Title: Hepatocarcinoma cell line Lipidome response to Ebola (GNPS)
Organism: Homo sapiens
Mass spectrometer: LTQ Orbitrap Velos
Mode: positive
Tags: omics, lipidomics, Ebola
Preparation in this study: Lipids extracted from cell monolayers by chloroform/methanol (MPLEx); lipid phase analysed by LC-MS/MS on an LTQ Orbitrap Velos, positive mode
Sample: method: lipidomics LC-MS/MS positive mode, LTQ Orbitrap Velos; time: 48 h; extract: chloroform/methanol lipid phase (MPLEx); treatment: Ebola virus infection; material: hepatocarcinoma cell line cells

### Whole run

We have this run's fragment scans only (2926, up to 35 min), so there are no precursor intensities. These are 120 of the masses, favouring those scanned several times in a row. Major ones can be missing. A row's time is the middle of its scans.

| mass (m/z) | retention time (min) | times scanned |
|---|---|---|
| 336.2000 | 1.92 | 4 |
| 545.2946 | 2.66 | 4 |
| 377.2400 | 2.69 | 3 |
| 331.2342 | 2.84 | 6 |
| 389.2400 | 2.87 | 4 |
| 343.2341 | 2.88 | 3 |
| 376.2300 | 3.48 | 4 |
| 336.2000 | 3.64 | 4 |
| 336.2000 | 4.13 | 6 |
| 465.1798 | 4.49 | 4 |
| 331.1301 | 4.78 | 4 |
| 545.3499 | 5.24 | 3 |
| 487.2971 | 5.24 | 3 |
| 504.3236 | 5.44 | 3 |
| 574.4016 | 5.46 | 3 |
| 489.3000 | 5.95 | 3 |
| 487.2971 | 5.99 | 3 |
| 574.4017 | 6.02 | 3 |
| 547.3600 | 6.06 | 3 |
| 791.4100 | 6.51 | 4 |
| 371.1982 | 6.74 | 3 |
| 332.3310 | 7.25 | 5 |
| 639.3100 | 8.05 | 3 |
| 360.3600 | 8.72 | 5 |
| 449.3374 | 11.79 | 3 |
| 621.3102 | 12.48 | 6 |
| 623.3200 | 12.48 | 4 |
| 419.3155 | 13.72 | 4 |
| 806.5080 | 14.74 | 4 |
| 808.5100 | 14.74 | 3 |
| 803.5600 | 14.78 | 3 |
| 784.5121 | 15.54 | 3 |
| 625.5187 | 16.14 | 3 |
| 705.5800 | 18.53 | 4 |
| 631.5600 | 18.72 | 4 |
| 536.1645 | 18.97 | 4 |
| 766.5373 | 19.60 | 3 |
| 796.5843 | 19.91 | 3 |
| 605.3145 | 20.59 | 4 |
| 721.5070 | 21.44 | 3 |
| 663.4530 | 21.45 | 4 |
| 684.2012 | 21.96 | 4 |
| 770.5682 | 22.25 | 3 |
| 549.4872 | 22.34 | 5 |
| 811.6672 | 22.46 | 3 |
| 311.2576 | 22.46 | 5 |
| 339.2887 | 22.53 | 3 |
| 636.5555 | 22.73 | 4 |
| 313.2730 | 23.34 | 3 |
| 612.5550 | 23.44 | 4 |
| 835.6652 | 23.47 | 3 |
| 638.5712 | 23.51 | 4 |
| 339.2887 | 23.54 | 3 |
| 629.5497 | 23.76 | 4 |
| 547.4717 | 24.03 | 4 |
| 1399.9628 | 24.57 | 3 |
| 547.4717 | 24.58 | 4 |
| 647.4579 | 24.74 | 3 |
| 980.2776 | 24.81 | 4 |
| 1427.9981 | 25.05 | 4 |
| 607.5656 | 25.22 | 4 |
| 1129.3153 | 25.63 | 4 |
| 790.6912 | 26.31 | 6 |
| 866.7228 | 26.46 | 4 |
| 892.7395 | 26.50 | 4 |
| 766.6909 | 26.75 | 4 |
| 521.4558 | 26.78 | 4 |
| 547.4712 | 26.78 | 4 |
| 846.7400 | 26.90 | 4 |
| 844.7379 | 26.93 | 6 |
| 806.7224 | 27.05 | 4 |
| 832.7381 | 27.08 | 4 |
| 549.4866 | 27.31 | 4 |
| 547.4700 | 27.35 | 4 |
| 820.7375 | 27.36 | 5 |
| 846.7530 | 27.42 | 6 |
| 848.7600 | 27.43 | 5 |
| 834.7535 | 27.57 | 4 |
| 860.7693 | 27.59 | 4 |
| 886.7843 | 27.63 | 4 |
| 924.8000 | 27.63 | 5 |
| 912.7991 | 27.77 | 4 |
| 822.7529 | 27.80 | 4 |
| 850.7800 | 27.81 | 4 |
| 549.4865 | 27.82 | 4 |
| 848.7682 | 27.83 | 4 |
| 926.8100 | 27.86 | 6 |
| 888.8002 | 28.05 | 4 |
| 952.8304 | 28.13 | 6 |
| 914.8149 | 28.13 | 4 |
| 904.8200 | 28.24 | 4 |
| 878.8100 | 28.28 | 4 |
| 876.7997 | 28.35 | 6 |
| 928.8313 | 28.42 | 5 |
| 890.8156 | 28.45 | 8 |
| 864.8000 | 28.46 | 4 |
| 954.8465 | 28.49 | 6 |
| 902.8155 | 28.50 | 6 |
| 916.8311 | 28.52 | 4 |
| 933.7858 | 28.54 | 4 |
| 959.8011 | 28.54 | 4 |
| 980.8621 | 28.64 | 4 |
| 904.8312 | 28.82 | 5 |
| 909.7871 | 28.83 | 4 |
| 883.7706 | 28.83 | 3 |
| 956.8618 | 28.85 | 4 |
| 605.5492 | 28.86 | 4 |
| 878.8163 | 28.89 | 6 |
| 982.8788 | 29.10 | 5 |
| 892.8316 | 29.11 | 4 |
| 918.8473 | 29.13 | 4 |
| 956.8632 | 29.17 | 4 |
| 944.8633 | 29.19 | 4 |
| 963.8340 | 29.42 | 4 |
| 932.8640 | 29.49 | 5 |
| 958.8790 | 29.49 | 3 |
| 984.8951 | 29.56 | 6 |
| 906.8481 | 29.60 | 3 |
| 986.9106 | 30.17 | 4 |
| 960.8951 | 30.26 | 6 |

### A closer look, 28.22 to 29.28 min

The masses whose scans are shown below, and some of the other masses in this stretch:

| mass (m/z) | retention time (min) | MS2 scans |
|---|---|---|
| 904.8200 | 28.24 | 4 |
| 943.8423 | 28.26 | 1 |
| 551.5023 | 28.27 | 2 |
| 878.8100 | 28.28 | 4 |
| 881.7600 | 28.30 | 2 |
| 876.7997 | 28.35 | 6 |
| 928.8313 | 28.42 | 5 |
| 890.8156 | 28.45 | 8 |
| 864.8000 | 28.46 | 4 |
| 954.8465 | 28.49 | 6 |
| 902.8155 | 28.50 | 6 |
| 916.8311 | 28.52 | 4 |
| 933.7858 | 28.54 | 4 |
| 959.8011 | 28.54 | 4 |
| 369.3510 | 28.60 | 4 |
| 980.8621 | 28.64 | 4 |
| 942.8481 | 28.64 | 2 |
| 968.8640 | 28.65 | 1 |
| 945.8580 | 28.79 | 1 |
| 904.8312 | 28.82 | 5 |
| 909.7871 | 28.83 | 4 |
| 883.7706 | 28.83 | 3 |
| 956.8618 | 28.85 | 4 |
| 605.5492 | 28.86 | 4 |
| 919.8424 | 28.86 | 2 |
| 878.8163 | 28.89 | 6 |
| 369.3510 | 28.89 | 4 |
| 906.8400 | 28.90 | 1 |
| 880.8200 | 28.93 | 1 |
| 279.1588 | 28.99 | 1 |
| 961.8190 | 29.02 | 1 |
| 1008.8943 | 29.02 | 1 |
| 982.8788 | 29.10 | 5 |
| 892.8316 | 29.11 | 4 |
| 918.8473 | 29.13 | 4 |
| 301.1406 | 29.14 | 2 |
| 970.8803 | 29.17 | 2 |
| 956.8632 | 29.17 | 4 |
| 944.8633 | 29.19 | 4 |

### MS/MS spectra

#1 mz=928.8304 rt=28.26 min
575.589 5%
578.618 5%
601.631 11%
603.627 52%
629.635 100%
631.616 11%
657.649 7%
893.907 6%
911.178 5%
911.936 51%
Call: The ion is C59H110NO6+. A better scan would help confirm this.

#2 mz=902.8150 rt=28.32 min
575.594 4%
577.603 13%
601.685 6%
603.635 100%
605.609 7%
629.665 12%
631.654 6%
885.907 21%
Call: Ion formula probably C57H108NO6+. A better scan would help confirm this.

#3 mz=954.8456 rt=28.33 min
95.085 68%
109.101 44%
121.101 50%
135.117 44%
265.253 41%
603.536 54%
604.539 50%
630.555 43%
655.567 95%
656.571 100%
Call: Lipid: TG 58:5 (C61H108O6, [M+NH4]+).
Peaks:
- m/z 95.085 C7H11+
- m/z 109.101 C8H13+
- m/z 121.101 C9H13+
- m/z 135.117 C10H15+
- m/z 265.253 C18H33O+
- m/z 603.536 C39H71O4+
- m/z 655.567 C43H75O4+

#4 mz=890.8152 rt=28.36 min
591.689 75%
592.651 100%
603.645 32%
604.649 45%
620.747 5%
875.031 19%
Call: Ion formula probably C56H108NO6+.

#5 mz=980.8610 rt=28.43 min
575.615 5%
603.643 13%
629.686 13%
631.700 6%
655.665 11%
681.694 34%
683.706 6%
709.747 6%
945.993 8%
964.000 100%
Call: The ion is C63H114NO6+. A better scan would help confirm this. Much of the strong signal is not assigned to this ion.

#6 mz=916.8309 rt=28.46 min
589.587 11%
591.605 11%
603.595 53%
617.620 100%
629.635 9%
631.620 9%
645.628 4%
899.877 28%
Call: Ion formula probably C58H110NO6+. A better scan would help confirm this.

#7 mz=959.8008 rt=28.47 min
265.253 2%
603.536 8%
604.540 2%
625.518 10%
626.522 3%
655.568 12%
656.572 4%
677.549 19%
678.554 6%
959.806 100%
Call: Appears at about the same time as scan 3, and together they fit one molecule, C61H108O6, as [M+NH4]+ there and [M+Na]+ here. So this ion is probably C61H108NaO6+.
Peaks:
- m/z 265.253 C18H33O+
- m/z 603.536 C39H71O4+
- m/z 655.568 C43H75O4+
- m/z 959.806 C61H108NaO6+ (precursor)

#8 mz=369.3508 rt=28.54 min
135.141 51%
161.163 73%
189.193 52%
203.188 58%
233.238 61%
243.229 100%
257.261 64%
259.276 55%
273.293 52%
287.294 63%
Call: The ion is C27H45+. A better scan would help confirm this. Much of the strong signal is not assigned to this ion.

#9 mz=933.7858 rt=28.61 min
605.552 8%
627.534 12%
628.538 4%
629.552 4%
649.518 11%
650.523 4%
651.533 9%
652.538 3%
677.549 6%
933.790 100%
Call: Ion formula probably C59H106NaO6+.
Peaks:
- m/z 605.552 C39H73O4+
- m/z 629.552 C41H73O4+
- m/z 649.518 C41H70NaO4+
- m/z 651.533 C41H72NaO4+
- m/z 677.549 C43H74NaO4+
- m/z 933.790 C59H106NaO6+ (precursor)

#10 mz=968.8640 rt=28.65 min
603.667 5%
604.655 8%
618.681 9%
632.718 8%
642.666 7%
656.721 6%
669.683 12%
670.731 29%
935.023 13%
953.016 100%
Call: Ion formula probably C62H114NO6+. Much of the strong signal is not assigned to this ion.

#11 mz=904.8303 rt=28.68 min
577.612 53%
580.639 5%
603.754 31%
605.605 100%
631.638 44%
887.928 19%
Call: Ion formula probably C57H110NO6+.

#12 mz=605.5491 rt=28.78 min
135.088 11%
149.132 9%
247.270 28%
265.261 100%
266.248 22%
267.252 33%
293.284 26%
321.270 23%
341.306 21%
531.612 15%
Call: Ion formula probably C39H73O4+.

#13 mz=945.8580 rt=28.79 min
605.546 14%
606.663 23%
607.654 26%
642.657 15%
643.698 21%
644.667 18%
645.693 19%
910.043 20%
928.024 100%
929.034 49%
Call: The ion is C59H113N2O6+. This ion alone may not settle the call.

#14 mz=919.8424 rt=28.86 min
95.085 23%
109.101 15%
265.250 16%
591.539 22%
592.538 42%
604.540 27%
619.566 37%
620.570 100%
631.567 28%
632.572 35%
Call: Ion formula probably C57H111N2O6+. This ion alone may not settle the call.
Peaks:
- m/z 95.085 C7H11+
- m/z 109.101 C8H13+
- m/z 619.566 C40H75O4+
- m/z 631.567 C41H75O4+

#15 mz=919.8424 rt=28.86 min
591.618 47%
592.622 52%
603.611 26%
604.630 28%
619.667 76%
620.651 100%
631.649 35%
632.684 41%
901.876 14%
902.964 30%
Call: Ion formula probably C57H111N2O6+. This ion alone may not settle the call.

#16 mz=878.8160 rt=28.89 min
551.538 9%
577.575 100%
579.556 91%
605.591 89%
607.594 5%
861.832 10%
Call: Ion formula probably C55H108NO6+.

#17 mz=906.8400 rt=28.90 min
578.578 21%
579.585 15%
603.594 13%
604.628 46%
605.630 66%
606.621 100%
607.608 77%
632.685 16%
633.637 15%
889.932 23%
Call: Ion formula probably C57H110NO6+. What was isolated is the M+2 isotope of that ion.

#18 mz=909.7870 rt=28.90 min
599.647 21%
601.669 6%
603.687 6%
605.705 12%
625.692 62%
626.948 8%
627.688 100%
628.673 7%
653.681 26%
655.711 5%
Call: The ion is C57H106NaO6+. A better scan would help confirm this.

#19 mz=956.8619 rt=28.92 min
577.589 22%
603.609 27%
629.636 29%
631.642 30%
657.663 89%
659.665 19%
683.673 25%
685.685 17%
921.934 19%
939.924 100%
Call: Ion formula probably C61H114NO6+.

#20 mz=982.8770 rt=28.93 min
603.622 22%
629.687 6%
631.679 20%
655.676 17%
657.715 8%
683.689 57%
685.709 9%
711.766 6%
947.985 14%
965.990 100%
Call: Ion formula probably C63H116NO6+.

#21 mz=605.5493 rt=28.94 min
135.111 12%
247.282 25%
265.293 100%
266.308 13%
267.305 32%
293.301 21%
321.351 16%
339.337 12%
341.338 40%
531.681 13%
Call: Ion formula probably C39H73O4+.

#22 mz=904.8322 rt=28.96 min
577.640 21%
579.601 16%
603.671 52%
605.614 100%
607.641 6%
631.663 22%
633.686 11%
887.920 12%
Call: Ion formula probably C57H110NO6+.

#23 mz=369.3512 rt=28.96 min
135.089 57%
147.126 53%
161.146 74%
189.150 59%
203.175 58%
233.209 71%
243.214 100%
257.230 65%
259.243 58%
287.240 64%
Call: Ion formula probably C27H45+. A better scan would help confirm this. Much of the strong signal is not assigned to this ion.

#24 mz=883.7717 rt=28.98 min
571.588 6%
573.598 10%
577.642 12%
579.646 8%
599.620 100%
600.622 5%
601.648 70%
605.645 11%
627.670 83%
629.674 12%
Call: The ion is C55H104NaO6+. A better scan would help confirm this.

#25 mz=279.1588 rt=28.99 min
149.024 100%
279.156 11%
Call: Likely formula C16H22O4 ([M+H]+, ion C16H23O4+). Likely class: Benzene and substituted derivatives.
Peaks:
- m/z 149.024 C8H5O3+
- m/z 279.156 C16H23O4+ (precursor)
Candidates for C16H22O4 [M+H]+, with the chance of each:
- 0.27 Dibutyl phthalate, CCCCOC(=O)c1ccccc1C(=O)OCCCC
- 0.08 Diisobutyl phthalate, CC(C)COC(=O)c1ccccc1C(=O)OCC(C)C
- 0.07 Octyl hydrogen phthalate, CCCCCCCCOC(=O)c1ccccc1C(=O)O
- 0.58 other

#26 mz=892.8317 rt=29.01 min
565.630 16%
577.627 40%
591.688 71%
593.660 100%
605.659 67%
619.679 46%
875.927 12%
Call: Likely formula C56H106O6 ([M+NH4]+, ion C56H110NO6+). Likely class: Glycerolipids. A better scan would help confirm this.
Peaks:
- m/z 565.630 C39H81O+
- m/z 593.660 C41H85O+
- m/z 605.659 C42H85O+

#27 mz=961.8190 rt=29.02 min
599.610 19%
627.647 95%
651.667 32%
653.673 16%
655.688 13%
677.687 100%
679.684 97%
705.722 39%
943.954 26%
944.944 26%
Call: The ion is C61H110NaO6+. A better scan would help confirm this.

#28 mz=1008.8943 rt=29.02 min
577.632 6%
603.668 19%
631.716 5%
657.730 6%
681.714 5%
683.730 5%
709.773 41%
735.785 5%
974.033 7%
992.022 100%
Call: Ion formula probably C65H118NO6+. Much of the strong signal is not assigned to this ion.

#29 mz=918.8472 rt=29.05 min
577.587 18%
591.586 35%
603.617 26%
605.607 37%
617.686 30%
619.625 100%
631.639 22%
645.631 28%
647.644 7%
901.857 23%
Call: Ion formula probably C58H112NO6+.

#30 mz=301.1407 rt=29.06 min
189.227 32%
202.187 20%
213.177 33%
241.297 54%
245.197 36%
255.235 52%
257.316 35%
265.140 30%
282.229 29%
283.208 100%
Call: The ion is C16H22NaO4+. This ion alone may not settle the call. Much of the strong signal is not assigned to this ion.

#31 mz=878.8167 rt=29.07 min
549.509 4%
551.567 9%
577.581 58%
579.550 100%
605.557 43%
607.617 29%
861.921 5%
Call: Ion formula probably C55H108NO6+. A better scan would help confirm this.

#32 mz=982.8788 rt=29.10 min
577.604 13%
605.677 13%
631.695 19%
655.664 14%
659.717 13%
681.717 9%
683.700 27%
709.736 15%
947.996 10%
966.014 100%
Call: Ion formula probably C63H116NO6+.

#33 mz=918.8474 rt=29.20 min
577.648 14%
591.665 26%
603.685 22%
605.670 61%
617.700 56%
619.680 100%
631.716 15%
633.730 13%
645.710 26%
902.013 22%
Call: Ion formula probably C58H112NO6+.

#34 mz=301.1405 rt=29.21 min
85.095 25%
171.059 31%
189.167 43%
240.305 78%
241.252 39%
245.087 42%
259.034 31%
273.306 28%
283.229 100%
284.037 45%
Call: The ion is C16H22NaO4+. This ion alone may not settle the call. Much of the strong signal is not assigned to this ion.

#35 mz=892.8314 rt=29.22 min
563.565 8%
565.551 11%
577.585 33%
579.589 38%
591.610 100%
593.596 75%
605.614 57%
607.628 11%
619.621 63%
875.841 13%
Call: Ion formula probably C56H110NO6+.

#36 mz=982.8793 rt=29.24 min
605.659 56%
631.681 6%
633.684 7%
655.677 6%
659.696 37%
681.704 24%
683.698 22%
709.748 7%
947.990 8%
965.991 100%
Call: The ion is C63H116NO6+.

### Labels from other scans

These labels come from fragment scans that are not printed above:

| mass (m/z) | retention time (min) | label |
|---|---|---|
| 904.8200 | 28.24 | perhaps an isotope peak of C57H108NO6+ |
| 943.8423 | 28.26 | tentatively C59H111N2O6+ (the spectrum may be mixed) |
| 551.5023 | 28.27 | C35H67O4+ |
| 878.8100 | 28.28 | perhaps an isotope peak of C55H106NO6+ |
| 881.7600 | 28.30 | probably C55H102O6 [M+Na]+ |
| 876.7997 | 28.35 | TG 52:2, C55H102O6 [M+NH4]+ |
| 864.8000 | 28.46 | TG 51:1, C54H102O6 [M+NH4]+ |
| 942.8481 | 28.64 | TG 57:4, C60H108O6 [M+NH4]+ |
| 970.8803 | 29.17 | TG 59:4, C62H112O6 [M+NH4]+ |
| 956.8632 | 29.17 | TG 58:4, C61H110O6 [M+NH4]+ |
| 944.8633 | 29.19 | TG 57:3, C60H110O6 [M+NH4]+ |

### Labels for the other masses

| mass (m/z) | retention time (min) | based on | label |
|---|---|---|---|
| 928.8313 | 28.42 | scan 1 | probably C59H110NO6+ |
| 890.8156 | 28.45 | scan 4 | tentatively C56H108NO6+ |
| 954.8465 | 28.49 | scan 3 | TG 58:5, C61H108O6 [M+NH4]+ |
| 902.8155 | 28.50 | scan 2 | tentatively C57H108NO6+ |
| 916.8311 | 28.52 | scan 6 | tentatively C58H110NO6+ |
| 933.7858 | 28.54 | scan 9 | tentatively C59H106NaO6+ |
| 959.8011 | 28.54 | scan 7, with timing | probably [M+Na]+ of the molecule that gives 954.8465 (TG 58:5) |
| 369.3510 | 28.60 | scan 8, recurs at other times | probably C27H45+ (the spectrum may be mixed) (perhaps background, or a peak's tail) |
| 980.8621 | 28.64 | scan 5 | probably C63H114NO6+ (the spectrum may be mixed) |
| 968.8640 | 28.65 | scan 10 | tentatively C62H114NO6+ (the spectrum may be mixed) |
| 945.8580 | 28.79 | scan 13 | probably C59H113N2O6+ |
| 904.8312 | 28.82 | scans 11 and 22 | tentatively C57H110NO6+ |
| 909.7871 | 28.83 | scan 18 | probably C57H106NaO6+ |
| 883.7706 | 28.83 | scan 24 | probably C55H104NaO6+ |
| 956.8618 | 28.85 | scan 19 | tentatively C61H114NO6+ |
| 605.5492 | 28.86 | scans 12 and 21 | tentatively C39H73O4+ |
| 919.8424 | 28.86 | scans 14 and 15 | tentatively C57H111N2O6+ |
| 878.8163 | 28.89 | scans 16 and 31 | tentatively C55H108NO6+ |
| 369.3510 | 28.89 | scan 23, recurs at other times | tentatively C27H45+ (the spectrum may be mixed) (perhaps background, or a peak's tail) |
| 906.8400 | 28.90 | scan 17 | perhaps an isotope peak of C57H110NO6+ |
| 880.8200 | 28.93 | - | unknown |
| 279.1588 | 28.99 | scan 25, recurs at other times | probably C16H22O4 [M+H]+ (perhaps background, or a peak's tail) |
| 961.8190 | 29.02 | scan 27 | probably C61H110NaO6+ |
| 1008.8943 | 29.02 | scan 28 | tentatively C65H118NO6+ (the spectrum may be mixed) |
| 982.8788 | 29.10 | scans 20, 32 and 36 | tentatively C63H116NO6+ |
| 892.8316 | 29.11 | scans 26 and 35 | probably C56H106O6 [M+NH4]+ |
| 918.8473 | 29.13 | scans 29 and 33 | tentatively C58H112NO6+ |
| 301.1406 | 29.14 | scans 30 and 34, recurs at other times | probably C16H22NaO4+ (the spectrum may be mixed) (perhaps background, or a peak's tail) |

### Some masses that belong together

- At 28.49 min, 2 masses probably come from one molecule, TG 58:5 (C61H108O6): 954.8465 [M+NH4]+ and 959.8011 [M+Na]+.